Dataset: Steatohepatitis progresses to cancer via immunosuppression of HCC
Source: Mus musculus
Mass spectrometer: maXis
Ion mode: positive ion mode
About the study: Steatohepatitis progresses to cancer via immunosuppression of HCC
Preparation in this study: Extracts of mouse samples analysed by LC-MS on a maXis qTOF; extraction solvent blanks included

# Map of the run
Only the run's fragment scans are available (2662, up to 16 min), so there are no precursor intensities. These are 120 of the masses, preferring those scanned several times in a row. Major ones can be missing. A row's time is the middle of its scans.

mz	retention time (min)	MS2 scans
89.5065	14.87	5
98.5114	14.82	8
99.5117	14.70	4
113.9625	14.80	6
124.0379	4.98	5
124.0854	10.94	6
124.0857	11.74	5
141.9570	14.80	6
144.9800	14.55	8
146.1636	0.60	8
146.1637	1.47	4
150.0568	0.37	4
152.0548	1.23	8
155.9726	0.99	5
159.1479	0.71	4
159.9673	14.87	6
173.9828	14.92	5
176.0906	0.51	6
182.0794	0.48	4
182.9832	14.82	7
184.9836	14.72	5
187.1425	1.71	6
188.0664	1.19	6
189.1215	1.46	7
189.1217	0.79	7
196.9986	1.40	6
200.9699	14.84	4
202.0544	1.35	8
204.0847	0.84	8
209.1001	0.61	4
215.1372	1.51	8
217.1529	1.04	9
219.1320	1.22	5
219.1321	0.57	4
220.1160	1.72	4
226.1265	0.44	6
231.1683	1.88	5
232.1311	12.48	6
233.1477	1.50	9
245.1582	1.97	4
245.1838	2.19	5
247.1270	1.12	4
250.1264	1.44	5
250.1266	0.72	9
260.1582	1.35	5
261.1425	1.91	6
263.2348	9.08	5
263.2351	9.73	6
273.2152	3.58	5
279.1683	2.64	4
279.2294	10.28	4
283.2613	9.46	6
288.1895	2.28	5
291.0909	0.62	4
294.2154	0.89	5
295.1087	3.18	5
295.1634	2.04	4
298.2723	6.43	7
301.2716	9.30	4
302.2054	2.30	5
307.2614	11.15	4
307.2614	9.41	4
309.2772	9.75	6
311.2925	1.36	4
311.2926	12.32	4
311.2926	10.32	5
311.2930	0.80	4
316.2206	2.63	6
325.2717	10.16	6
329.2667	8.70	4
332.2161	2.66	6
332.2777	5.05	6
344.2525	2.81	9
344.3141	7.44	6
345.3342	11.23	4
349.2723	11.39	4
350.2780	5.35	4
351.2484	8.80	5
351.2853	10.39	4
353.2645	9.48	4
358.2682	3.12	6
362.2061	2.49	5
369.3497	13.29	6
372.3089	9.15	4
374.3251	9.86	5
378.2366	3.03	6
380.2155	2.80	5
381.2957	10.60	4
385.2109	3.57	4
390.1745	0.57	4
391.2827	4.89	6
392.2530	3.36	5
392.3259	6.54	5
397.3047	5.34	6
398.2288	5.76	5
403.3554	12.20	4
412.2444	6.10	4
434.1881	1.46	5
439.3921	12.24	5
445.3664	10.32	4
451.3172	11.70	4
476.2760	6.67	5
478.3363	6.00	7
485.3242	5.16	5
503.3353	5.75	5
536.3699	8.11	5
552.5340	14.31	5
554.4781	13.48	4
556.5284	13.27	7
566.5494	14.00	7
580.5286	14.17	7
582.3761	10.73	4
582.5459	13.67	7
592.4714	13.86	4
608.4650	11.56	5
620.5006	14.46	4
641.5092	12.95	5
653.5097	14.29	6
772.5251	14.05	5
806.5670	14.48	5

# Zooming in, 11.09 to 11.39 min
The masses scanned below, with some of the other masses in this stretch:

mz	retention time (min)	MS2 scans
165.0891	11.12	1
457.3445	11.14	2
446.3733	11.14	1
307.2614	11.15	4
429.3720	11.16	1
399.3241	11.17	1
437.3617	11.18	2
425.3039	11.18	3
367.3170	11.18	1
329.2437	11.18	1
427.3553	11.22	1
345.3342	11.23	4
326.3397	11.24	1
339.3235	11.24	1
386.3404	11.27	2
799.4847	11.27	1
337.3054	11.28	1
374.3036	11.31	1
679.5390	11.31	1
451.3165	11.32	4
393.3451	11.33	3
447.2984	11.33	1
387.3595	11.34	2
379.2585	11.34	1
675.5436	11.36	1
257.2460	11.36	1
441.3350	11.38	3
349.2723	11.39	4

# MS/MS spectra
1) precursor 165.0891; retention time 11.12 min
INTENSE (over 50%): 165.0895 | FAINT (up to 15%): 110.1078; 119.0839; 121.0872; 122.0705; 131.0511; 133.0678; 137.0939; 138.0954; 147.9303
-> Neutral losses: CO to 137.0939, CH2O2 to 119.0839. Fragments: 137.0939 C9H13O+, 119.0839 C9H11+. Tentative composition C10H13O2+. Possibly formed in the source. Confidence 0.72.

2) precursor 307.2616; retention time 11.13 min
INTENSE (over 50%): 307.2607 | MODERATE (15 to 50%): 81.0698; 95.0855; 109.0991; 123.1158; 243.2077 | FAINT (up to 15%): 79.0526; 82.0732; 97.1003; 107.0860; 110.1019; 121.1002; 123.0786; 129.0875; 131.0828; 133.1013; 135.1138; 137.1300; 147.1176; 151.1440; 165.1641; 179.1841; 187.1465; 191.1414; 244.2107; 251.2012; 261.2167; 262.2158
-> Neutral losses: C2H6O to 261.2167. Assigned product ions: 123.1158 C9H15+, 95.0855 C7H11+. Likely formula C20H34O2 ([M+H]+, ion C20H35O2+). Confidence 0.93. Likely class: Fatty Acyls.

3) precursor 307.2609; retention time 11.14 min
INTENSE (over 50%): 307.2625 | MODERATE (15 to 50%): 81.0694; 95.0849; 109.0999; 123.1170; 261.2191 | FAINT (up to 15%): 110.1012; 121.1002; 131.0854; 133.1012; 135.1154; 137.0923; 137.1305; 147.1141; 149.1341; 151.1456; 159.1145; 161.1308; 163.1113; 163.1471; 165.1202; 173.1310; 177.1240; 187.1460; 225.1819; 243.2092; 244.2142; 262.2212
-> Assigned product ions: 261.2191 C18H29O+, 137.1305 C10H17+, 123.1170 C9H15+, 109.0999 C8H13+, 95.0849 C7H11+, 81.0694 C6H9+. Level 3: C20H34O2 | [M+H]+ | FA 18:3 ethyl ester or isomer. Double-bond position and branching are not determined. Belongs to fatty acid ester.

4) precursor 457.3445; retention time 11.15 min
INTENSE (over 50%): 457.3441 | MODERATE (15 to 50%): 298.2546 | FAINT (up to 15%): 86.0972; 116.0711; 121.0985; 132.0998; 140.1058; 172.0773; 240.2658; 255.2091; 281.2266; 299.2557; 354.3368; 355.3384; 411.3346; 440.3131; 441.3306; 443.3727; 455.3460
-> Assigned product ions: 354.3368 C22H44NO2+, 298.2546 C18H36NS+, 240.2658 C16H34N+, 172.0773 C8H14NOS+. Likely formula C25H48N2O3S ([M+H]+, ion C25H49N2O3S+). Confidence 0.93. Likely class: Carboxylic acids and derivatives.

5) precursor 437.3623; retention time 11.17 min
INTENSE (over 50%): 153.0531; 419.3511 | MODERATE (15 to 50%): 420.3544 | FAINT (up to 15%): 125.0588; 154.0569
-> Neutral losses: H2O to 419.3511. Likely formula C27H48O4 ([M+H]+, ion C27H49O4+). This scan alone may not settle the call. Confidence 0.91.

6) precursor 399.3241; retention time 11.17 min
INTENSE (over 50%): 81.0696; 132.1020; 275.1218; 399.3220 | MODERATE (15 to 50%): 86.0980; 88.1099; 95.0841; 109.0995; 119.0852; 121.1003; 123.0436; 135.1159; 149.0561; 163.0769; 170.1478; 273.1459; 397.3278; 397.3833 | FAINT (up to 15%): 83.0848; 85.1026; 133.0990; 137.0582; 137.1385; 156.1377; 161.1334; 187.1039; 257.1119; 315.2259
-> Fragments with one fitting formula: 119.0852 C9H11+, 88.1099 C5H14N+, 83.0848 C6H11+, 81.0696 C6H9+.

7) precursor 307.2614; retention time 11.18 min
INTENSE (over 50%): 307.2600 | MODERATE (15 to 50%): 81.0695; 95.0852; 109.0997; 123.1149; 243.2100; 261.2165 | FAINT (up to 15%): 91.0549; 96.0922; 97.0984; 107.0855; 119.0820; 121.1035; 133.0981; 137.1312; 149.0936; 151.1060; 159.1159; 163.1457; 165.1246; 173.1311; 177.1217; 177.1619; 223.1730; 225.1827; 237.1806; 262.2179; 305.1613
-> Neutral losses: C2H6O to 261.2165. Assigned product ions: 261.2165 C18H29O+, 243.2100 C18H27+, 123.1149 C9H15+, 109.0997 C8H13+, 95.0852 C7H11+, 81.0695 C6H9+. Probably FA 18:3 ethyl ester, C20H34O2, as [M+H]+. Confidence 0.79.

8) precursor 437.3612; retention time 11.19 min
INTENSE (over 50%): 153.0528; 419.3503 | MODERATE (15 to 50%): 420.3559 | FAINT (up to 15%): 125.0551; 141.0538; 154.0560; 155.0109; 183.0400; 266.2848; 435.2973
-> Assigned ions: 419.3503 C27H47O3+, 153.0528 C8H9O3+. Likely formula C27H48O4 ([M+H]+, ion C27H49O4+). Confidence 0.92.

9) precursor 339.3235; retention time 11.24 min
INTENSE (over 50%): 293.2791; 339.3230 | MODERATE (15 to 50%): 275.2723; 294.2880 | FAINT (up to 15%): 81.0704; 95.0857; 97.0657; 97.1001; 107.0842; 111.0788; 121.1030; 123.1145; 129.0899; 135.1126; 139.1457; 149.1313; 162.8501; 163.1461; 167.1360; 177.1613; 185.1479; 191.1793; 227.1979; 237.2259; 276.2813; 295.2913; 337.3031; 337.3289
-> Neutral losses: C2H6O to 293.2791. Peaks explained: 293.2791 C20H37O+, 275.2723 C20H35+. Tentatively the lipid FA 20:1 ethyl ester (C22H42O2, [M+H]+). Confidence 0.52.

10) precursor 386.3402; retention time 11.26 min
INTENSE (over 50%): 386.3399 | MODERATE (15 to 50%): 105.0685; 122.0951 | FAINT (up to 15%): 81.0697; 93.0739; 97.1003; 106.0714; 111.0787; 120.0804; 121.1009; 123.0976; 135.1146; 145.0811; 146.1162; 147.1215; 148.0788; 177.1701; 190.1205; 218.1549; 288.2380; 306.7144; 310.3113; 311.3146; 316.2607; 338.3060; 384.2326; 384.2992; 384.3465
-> Assigned product ions: 122.0951 C8H12N+, 121.1009 C9H13+, 105.0685 C8H9+. Likely formula C26H43NO ([M+H]+, ion C26H44NO+). Confidence 0.99. Likely class: Fatty Acyls.

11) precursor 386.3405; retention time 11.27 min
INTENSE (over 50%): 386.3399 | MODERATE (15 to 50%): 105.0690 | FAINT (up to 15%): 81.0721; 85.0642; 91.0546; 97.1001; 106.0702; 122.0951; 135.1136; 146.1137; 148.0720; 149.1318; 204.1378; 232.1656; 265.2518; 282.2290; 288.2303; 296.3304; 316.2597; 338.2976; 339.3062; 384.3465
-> Assigned product ions: 204.1378 C13H18NO+, 122.0951 C8H12N+, 105.0690 C8H9+. Likely formula C26H43NO ([M+H]+, ion C26H44NO+). Confidence 0.90.

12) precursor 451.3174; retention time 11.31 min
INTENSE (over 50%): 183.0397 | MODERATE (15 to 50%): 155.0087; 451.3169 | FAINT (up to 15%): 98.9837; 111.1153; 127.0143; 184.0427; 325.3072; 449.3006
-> Tentatively the lipid LPA O-20:1 (C23H47O6P, [M+H]+). This scan alone may not settle the call. Confidence 0.65.

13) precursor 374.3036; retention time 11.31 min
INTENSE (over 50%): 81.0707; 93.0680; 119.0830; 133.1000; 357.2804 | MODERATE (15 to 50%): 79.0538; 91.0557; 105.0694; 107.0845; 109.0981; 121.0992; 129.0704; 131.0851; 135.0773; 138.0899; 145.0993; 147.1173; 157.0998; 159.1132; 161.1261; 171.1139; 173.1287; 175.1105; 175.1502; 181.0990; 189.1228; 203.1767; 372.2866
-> Assigned product ions: 133.1000 C10H13+, 119.0830 C9H11+, 93.0680 C7H9+. Composition C24H40NO2+; not identified further. Confidence 0.97.

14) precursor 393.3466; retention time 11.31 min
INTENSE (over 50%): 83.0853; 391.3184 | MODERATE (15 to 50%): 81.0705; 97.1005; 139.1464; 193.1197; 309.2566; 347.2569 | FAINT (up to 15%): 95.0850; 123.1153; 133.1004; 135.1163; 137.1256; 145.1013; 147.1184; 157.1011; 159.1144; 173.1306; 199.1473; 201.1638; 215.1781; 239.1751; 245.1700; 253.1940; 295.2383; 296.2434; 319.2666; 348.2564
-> Fragments with one fitting formula: 139.1464 C10H19+, 135.1163 C10H15+, 97.1005 C7H13+, 83.0853 C6H11+, 81.0705 C6H9+.

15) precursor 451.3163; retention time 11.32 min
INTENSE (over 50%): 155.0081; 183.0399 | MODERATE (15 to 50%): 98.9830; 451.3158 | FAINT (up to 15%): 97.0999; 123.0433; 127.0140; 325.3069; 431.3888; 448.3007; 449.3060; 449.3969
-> Tentatively the lipid LPA O-20:1 (C23H47O6P, [M+H]+). This scan alone may not settle the call. Confidence 0.68.

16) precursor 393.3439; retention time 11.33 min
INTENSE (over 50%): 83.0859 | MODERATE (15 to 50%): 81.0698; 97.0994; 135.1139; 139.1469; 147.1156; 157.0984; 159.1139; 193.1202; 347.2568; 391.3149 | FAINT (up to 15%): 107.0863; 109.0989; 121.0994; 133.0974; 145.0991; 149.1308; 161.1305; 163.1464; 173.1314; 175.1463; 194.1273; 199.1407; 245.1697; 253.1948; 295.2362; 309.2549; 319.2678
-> Fragments with one fitting formula: 139.1469 C10H19+, 107.0863 C8H11+, 97.0994 C7H13+, 83.0859 C6H11+, 81.0698 C6H9+.

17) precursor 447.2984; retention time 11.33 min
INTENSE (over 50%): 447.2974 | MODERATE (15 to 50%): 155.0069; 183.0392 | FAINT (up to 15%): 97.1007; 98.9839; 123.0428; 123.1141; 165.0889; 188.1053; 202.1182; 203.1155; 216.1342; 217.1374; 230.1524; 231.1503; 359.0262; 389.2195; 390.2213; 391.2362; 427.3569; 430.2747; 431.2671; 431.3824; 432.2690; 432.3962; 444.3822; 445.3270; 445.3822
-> Neutral losses: C4H8 to 391.2362. Tentative composition C29H39N2O2+. This spectrum alone may not be enough to confirm it.

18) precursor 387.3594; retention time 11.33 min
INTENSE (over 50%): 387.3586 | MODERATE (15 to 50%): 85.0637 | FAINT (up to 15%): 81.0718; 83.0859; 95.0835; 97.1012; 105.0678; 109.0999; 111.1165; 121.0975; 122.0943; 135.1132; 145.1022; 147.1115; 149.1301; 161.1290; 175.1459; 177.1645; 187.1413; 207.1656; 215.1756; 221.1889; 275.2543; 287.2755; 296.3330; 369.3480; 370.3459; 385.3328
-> Assigned ions: 369.3480 C27H45+, 175.1459 C13H19+, 149.1301 C11H17+, 105.0678 C8H9+, 85.0637 C5H9O+, 83.0859 C6H11+. Composition C27H47O+; not identified further. Confidence 0.97. Likely class: Steroids and steroid derivatives.
Chance of each structure for C27H46O [M+H]+: Cholesterol, CC(C)CCCC(C)C1CCC2C3CC=C4CC(O)CCC4(C)C3CCC12C (20%); 5alpha-cholest-7-en-3beta-ol, CC(C)CCCC(C)C1CCC2C3=CCC4CC(O)CCC4(C)C3CCC21C (7%); CC(C)CCCC(C)C1CCC2C3CC(O)C45CC4CCC5(C)C3CCC12C (6%); Cholestan-3-One, CC(C)CCCC(C)C1CCC2C3CCC4CC(=O)CCC4(C)C3CCC12C (4%); CC(C)CCCC(C)C1CCC2C3CCC4CCCC(=O)C4(C)C3CCC12C (3%); none of these (60%)

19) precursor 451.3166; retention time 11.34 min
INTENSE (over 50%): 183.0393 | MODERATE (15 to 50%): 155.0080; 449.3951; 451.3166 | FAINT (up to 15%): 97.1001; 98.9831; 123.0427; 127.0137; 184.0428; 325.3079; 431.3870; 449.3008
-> Tentatively the lipid LPA O-20:1 (C23H47O6P, [M+H]+). This scan alone may not settle the call. Confidence 0.65.

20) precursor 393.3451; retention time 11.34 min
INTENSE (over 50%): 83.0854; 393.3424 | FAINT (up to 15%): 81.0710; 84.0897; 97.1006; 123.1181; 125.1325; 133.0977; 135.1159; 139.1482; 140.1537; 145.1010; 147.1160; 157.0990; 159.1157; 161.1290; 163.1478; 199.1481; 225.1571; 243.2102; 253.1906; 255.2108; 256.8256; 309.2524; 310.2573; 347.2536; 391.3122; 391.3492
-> Fragments with one fitting formula: 163.1478 C12H19+, 147.1160 C11H15+, 139.1482 C10H19+, 97.1006 C7H13+, 83.0854 C6H11+. Candidate ion formulas, none certain: C24H45N2O2+ 0.49.

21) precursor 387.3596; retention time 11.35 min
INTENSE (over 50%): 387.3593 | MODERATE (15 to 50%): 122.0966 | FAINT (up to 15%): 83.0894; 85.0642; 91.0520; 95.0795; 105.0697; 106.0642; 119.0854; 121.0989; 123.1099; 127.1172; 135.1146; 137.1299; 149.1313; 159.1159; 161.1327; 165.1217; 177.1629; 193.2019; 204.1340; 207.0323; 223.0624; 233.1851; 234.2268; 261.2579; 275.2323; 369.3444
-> Tentative composition C27H47O+. This scan alone may not settle the call.

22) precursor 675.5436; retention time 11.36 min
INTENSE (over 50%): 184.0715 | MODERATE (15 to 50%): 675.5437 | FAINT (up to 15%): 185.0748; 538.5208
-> Level 3: SM 32:1;O2 | C37H75N2O6P | [M+H]+.

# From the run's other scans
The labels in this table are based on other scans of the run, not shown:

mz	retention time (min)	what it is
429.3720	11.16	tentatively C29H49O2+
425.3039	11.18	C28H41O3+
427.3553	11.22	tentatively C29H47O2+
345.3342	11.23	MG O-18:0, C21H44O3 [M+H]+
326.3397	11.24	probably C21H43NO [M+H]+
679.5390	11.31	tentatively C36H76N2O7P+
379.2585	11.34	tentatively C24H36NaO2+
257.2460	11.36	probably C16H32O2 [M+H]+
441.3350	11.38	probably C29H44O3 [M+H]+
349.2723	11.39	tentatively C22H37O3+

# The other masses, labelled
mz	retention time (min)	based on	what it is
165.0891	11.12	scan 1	tentatively C10H13O2+
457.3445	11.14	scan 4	probably C25H48N2O3S [M+H]+
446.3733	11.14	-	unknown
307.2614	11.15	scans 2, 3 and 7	likely FA 18:3 ethyl ester, C20H34O2 [M+H]+
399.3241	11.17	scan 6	unknown
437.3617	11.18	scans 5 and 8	probably C27H48O4 [M+H]+
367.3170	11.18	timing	probably [M+Na]+ of the molecule that gives 345.3342 (MG O-18:0)
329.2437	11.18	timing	probably [M+Na]+ of the molecule that gives 307.2614 (likely FA 18:3 ethyl ester)
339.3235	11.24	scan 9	tentatively FA 20:1 ethyl ester, C22H42O2 [M+H]+
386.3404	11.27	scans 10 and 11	probably C26H43NO [M+H]+
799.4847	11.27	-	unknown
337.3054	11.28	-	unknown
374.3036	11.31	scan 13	C24H40NO2+
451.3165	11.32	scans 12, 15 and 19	tentatively LPA O-20:1, C23H47O6P [M+H]+
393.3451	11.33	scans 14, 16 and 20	unknown
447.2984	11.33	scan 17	tentatively C29H39N2O2+
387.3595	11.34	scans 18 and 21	C27H47O+
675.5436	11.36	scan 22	SM 32:1;O2, C37H75N2O6P [M+H]+

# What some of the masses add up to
- At 11.15 min, 2 masses probably come from one molecule, likely FA 18:3 ethyl ester (C20H34O2): 307.2614 [M+H]+ and 329.2437 [M+Na]+.
- At 11.23 min, 2 masses probably come from one molecule, MG O-18:0 (C21H44O3): 345.3342 [M+H]+ and 367.3170 [M+Na]+.